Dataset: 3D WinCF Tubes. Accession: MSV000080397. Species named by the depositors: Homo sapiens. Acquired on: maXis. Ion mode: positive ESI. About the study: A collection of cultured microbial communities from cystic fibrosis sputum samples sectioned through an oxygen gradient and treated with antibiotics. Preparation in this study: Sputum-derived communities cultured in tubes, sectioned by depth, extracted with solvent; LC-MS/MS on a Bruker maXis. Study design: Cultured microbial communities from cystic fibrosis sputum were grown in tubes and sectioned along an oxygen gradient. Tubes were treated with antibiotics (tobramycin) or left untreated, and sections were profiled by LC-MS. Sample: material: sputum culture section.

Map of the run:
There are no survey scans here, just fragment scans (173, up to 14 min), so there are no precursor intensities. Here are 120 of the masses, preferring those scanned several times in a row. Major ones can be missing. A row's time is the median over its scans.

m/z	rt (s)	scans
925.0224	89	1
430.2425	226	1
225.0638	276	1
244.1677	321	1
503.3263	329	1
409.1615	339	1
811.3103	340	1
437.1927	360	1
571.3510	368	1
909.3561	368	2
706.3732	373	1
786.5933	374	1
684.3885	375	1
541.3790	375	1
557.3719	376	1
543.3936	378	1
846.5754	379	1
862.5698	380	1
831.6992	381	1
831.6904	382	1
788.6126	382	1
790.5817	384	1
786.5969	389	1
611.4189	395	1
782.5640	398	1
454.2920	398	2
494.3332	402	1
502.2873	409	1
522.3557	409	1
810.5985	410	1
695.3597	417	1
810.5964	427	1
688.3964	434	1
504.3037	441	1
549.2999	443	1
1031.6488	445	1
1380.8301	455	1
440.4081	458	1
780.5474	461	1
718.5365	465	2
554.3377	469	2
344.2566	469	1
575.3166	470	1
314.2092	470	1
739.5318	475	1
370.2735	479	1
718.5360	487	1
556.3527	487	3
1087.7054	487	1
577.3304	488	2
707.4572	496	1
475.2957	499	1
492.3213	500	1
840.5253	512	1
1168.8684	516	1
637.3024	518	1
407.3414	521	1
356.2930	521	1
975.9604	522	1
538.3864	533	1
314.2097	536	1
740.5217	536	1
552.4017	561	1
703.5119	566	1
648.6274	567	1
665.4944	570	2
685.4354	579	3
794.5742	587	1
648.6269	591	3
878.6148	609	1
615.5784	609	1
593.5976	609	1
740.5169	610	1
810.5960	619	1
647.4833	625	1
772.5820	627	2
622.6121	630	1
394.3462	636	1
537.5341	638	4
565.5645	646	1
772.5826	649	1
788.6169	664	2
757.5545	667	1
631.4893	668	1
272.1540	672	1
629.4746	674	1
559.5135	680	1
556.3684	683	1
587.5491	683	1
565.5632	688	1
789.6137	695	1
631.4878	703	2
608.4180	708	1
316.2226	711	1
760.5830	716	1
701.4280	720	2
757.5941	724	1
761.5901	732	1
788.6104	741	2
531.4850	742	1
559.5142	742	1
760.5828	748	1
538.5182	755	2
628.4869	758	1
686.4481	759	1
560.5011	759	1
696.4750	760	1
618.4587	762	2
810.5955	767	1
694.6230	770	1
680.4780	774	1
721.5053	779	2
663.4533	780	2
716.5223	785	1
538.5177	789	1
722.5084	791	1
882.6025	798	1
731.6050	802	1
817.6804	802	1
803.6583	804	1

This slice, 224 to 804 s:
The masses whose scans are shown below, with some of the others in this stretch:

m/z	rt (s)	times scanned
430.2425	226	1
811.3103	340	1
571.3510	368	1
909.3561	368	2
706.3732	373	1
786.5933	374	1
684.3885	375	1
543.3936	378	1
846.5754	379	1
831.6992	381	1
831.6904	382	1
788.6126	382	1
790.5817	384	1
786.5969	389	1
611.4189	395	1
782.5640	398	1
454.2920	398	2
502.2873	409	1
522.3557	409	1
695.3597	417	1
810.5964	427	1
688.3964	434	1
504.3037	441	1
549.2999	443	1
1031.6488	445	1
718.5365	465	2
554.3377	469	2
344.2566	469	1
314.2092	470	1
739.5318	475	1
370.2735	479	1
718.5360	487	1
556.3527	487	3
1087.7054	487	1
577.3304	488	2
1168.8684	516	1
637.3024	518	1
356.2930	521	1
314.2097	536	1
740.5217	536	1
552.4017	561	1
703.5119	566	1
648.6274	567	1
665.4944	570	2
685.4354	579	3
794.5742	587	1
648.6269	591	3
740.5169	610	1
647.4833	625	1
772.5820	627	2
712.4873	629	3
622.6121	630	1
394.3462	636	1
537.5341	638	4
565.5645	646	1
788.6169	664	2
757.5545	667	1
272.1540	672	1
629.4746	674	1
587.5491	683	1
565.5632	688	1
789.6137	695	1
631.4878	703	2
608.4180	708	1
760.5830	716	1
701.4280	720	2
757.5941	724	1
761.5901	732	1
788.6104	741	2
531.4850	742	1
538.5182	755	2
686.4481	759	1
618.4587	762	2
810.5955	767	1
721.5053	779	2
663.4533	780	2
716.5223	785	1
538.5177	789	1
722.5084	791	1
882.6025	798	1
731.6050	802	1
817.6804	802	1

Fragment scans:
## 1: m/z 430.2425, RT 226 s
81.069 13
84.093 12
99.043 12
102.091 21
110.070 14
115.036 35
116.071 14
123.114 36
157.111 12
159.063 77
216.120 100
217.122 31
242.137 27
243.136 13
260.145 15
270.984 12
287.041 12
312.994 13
Tentative composition C21H36NO8+. A better scan would help confirm this. Much of the strong signal is not assigned to this ion.

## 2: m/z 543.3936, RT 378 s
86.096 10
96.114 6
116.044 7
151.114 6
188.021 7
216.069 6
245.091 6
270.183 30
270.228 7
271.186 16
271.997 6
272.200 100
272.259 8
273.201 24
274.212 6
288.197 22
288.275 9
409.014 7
Tentative composition C36H51N2O2+. A better scan would help confirm this. Confidence 0.81.

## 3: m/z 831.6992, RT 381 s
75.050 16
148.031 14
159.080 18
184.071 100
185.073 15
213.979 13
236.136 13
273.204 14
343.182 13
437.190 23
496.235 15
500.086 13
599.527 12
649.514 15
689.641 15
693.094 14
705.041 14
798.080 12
Tentative composition C47H96N2O7P+. A better scan would help confirm this.

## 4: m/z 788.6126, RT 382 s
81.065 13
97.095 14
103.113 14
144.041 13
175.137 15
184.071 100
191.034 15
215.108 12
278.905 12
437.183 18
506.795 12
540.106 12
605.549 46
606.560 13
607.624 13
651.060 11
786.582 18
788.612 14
Fragments are those of a phosphatidylcholine. Mass fits PC 36:1, C44H86NO8P, as [M+H]+.

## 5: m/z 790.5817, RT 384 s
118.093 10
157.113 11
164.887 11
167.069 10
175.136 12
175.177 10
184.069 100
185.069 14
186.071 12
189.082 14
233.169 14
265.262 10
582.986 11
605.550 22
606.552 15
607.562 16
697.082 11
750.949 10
Tentative composition C46H81NO7P+. A better scan would help confirm this.

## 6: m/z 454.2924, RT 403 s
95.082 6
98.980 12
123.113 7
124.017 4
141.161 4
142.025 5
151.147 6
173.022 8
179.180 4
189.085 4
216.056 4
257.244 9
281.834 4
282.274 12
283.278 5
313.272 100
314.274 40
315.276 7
Fragments are those of a lysophosphatidylethanolamine. Mass fits LPE 16:0, C21H44NO7P, as [M+H]+.

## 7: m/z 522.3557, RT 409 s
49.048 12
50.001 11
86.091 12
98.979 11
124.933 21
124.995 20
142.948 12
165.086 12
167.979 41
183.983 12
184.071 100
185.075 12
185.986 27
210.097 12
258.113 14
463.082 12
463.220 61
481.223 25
Tentative composition C26H53NO7P+. Much of the strong signal is not assigned to this ion.

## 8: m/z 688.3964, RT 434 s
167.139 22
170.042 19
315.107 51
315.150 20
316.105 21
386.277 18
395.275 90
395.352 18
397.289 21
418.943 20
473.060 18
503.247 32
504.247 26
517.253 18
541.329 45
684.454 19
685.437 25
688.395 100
Not annotated.

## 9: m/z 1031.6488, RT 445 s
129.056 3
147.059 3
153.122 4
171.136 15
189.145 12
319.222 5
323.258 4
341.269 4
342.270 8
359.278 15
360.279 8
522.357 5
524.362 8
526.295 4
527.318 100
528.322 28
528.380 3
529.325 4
Tentative composition C52H96NaO18+. Much of the strong signal is not assigned to this ion.

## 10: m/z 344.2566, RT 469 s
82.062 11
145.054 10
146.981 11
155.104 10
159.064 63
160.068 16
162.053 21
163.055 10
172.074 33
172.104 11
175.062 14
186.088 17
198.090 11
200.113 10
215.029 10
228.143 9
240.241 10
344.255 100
Tentative composition C22H34NO2+.

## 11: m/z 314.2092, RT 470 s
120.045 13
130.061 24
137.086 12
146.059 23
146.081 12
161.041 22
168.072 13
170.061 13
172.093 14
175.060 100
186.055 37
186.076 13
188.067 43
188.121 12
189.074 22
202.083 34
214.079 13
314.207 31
Tentative composition C20H28NO2+. A better scan would help confirm this. Much of the strong signal is not assigned to this ion.

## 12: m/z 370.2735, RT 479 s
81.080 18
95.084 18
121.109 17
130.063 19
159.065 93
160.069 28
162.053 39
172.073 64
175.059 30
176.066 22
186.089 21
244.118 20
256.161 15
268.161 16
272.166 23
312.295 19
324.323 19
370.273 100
Ion formula C24H36NO2+; adduct and structure open. A better scan would help confirm this. Much of the strong signal is not assigned to this ion.

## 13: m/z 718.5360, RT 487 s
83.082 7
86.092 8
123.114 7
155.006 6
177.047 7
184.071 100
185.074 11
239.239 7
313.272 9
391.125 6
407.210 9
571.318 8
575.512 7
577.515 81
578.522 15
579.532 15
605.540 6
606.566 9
Ion formula C39H77NO8P+; adduct and structure open. Confidence 1.00. Class: Glycerophospholipids.

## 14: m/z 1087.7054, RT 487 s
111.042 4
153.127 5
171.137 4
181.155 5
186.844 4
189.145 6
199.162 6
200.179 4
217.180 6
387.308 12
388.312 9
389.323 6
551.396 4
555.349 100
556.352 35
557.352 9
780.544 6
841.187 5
Tentative composition C56H104NaO18+. A better scan would help confirm this. Much of the strong signal is not assigned to this ion.

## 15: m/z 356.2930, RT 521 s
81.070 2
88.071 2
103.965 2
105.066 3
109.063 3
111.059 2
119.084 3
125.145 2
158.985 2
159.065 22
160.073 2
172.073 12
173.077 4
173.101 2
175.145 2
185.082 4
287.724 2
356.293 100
Tentative composition C24H38NO+.

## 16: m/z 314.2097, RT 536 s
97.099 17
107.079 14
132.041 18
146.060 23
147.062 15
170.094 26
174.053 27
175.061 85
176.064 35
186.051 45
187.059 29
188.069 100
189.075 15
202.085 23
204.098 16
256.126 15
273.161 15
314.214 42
Likely formula C20H27NO2 ([M+H]+, ion C20H28NO2+). Much of the strong signal is not assigned to this ion.

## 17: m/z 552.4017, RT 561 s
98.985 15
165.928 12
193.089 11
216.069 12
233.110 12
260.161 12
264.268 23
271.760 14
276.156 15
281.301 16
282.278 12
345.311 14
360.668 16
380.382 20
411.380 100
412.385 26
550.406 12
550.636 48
lysophosphatidylethanolamine; LPE 23:0; C28H58NO7P; [M+H]+. Branching and the place of the chain on the backbone are not determined.

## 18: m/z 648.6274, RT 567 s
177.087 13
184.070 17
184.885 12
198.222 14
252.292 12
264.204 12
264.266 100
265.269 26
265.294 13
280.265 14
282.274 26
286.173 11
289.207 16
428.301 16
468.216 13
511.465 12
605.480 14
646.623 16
Probably Cer 42:2;O2, C42H81NO3, as [M+H]+. Much of the strong signal is not assigned to this ion.

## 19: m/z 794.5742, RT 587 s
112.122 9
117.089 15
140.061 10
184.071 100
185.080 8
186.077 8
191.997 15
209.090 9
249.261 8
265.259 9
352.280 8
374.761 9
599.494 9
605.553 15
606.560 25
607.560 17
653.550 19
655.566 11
Tentative composition C45H81NO8P+. A better scan would help confirm this. Confidence 0.68.

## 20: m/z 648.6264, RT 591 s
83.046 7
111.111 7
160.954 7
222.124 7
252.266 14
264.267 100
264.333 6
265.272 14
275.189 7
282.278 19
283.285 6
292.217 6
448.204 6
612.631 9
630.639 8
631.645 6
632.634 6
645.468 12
Cer 18:1;O2/24:1, C42H81NO3, [M+H]+; ceramide by its class-specific fragments.

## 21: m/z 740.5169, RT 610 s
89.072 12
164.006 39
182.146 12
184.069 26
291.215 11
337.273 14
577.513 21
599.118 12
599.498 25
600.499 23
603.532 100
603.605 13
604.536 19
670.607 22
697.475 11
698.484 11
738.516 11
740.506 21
Tentative composition C41H75NO8P+. A better scan would help confirm this. Confidence 0.80.

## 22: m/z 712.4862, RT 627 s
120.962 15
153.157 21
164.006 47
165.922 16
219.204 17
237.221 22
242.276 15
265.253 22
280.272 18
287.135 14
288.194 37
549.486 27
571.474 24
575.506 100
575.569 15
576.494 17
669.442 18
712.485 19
Tentatively the lipid PE 34:4 (C39H70NO8P, [M+H]+). A better scan would help confirm this. Confidence 0.60.

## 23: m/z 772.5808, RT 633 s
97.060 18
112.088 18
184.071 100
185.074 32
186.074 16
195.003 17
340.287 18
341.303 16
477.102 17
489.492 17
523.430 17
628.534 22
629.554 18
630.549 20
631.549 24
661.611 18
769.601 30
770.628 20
Formula only (level 4): ion C43H83NO8P+; adduct uncertain.

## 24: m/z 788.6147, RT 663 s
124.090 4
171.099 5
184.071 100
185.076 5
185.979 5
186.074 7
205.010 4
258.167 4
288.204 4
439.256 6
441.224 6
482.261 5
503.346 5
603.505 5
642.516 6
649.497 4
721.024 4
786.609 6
Lipid: PC 36:1 (C44H86NO8P, [M+H]+).

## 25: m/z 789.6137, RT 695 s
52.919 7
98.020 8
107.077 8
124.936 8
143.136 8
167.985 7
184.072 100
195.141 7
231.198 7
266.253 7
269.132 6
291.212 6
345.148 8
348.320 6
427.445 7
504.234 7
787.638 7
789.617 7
Likely formula C43H82NO8P ([M+NH4]+, ion C43H86N2O8P+). Confidence 0.75.

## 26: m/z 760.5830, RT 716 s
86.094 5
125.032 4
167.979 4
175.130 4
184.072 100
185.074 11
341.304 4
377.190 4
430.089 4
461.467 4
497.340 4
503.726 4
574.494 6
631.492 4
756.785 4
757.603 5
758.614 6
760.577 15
Probably PC 34:1, C42H82NO8P, as [M+H]+. Confidence 0.75.

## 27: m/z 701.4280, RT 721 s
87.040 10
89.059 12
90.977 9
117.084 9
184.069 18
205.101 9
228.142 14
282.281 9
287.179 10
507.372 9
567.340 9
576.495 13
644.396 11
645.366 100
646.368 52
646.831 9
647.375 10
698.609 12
Losses from the precursor: C4H8 to 645.366. Fragments with one fitting formula: 89.059 C4H9O2+.

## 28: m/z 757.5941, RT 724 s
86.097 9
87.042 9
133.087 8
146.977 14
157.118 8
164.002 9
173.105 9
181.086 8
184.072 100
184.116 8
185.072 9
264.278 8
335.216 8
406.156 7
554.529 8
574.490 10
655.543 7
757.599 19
Fragments with one fitting formula: 87.042 C4H7O2+, 86.097 C5H12N+.

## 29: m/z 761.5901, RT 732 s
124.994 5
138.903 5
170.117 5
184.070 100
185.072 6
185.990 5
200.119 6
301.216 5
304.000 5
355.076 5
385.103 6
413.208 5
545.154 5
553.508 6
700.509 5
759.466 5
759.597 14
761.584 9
Tentative composition C42H83NO8P+. The selected precursor is its M+1 isotope peak.

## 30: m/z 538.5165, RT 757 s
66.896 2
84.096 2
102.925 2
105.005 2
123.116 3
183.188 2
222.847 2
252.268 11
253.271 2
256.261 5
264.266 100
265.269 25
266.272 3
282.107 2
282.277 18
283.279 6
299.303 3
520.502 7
Level 3: Cer 18:1;O2/16:0 | C34H67NO3 | [M+H]+. Double-bond positions are not determined.

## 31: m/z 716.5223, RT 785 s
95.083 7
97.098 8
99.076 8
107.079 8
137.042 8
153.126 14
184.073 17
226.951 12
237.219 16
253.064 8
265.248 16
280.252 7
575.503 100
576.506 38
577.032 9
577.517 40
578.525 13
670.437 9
Ion formula C39H75NO8P+; adduct and structure open. Confidence 0.99. Class: Glycerophospholipids.

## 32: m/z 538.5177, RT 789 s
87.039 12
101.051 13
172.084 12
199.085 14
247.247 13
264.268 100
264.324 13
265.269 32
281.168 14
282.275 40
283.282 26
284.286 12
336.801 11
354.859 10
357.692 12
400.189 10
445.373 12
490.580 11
Cer 18:1;O2/16:0, C34H67NO3, [M+H]+; ceramide by its class-specific fragments.

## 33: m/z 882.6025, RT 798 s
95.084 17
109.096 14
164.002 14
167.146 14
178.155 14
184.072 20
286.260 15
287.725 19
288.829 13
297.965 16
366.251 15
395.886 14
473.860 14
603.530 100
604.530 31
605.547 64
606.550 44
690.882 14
Tentative composition C45H89NO13P+. This ion alone may not settle the call. Confidence 0.61.

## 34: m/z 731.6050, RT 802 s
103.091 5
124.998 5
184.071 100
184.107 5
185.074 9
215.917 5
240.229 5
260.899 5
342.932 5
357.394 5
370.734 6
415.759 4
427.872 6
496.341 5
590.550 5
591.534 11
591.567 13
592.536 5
SM 36:1;O2, C41H83N2O6P, [M+H]+; sphingomyelin by its class-specific fragments.

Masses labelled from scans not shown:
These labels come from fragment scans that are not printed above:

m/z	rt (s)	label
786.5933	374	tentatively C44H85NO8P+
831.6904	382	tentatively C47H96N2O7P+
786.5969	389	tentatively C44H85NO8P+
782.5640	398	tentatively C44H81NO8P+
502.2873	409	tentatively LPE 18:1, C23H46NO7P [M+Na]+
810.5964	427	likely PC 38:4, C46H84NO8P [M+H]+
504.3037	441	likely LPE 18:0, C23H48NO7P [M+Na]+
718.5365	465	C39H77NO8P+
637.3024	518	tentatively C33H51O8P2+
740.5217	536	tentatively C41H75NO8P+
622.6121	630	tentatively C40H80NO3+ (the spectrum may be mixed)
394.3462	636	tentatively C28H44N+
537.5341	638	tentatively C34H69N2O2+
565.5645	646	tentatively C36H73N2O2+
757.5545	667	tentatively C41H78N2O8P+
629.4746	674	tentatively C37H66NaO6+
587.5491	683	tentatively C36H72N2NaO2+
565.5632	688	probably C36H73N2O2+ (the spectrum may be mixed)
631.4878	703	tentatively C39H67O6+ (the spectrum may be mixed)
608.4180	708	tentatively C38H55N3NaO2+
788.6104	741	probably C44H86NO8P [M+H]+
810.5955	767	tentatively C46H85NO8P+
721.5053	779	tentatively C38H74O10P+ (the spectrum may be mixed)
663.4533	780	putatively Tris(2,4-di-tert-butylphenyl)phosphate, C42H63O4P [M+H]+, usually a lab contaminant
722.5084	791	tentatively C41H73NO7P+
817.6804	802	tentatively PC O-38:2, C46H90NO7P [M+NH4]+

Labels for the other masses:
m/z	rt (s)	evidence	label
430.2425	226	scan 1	tentatively C21H36NO8+ (the spectrum may be mixed)
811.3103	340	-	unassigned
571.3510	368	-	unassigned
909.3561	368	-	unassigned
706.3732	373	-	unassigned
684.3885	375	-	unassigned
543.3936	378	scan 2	tentatively C36H51N2O2+
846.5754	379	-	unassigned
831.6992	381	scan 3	tentatively C47H96N2O7P+
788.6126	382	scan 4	PC 36:1, C44H86NO8P [M+H]+
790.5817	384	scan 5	tentatively C46H81NO7P+
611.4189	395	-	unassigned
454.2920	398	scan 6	LPE 16:0, C21H44NO7P [M+H]+
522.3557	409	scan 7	tentatively C26H53NO7P+ (the spectrum may be mixed)
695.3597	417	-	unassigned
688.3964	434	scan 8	unassigned
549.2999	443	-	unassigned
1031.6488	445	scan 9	tentatively C52H96NaO18+ (the spectrum may be mixed)
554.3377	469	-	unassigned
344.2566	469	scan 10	tentatively C22H34NO2+
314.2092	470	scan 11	tentatively C20H28NO2+ (the spectrum may be mixed)
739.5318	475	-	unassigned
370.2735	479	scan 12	probably C24H36NO2+ (the spectrum may be mixed)
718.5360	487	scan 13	C39H77NO8P+
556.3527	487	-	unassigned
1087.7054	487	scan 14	tentatively C56H104NaO18+ (the spectrum may be mixed)
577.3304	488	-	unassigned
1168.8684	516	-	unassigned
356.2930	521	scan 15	tentatively C24H38NO+
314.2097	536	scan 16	probably C20H27NO2 [M+H]+ (the spectrum may be mixed)
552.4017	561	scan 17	LPE 23:0, C28H58NO7P [M+H]+
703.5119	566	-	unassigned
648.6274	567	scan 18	likely Cer 42:2;O2, C42H81NO3 [M+H]+ (the spectrum may be mixed)
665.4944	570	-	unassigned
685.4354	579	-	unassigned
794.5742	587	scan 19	tentatively C45H81NO8P+
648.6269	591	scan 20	Cer 18:1;O2/24:1, C42H81NO3 [M+H]+
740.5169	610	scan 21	tentatively C41H75NO8P+
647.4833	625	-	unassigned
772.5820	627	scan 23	C43H83NO8P+
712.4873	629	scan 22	tentatively PE 34:4, C39H70NO8P [M+H]+
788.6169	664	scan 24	PC 36:1, C44H86NO8P [M+H]+
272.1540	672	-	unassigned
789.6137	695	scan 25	probably C43H82NO8P [M+NH4]+
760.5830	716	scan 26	likely PC 34:1, C42H82NO8P [M+H]+
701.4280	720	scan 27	unassigned
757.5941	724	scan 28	unassigned
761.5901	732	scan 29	perhaps an isotope peak of C42H83NO8P+
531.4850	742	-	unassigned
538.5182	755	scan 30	Cer 18:1;O2/16:0, C34H67NO3 [M+H]+
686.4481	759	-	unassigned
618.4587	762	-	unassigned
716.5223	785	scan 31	C39H75NO8P+
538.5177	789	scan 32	Cer 18:1;O2/16:0, C34H67NO3 [M+H]+
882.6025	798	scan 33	tentatively C45H89NO13P+
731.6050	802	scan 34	SM 36:1;O2, C41H83N2O6P [M+H]+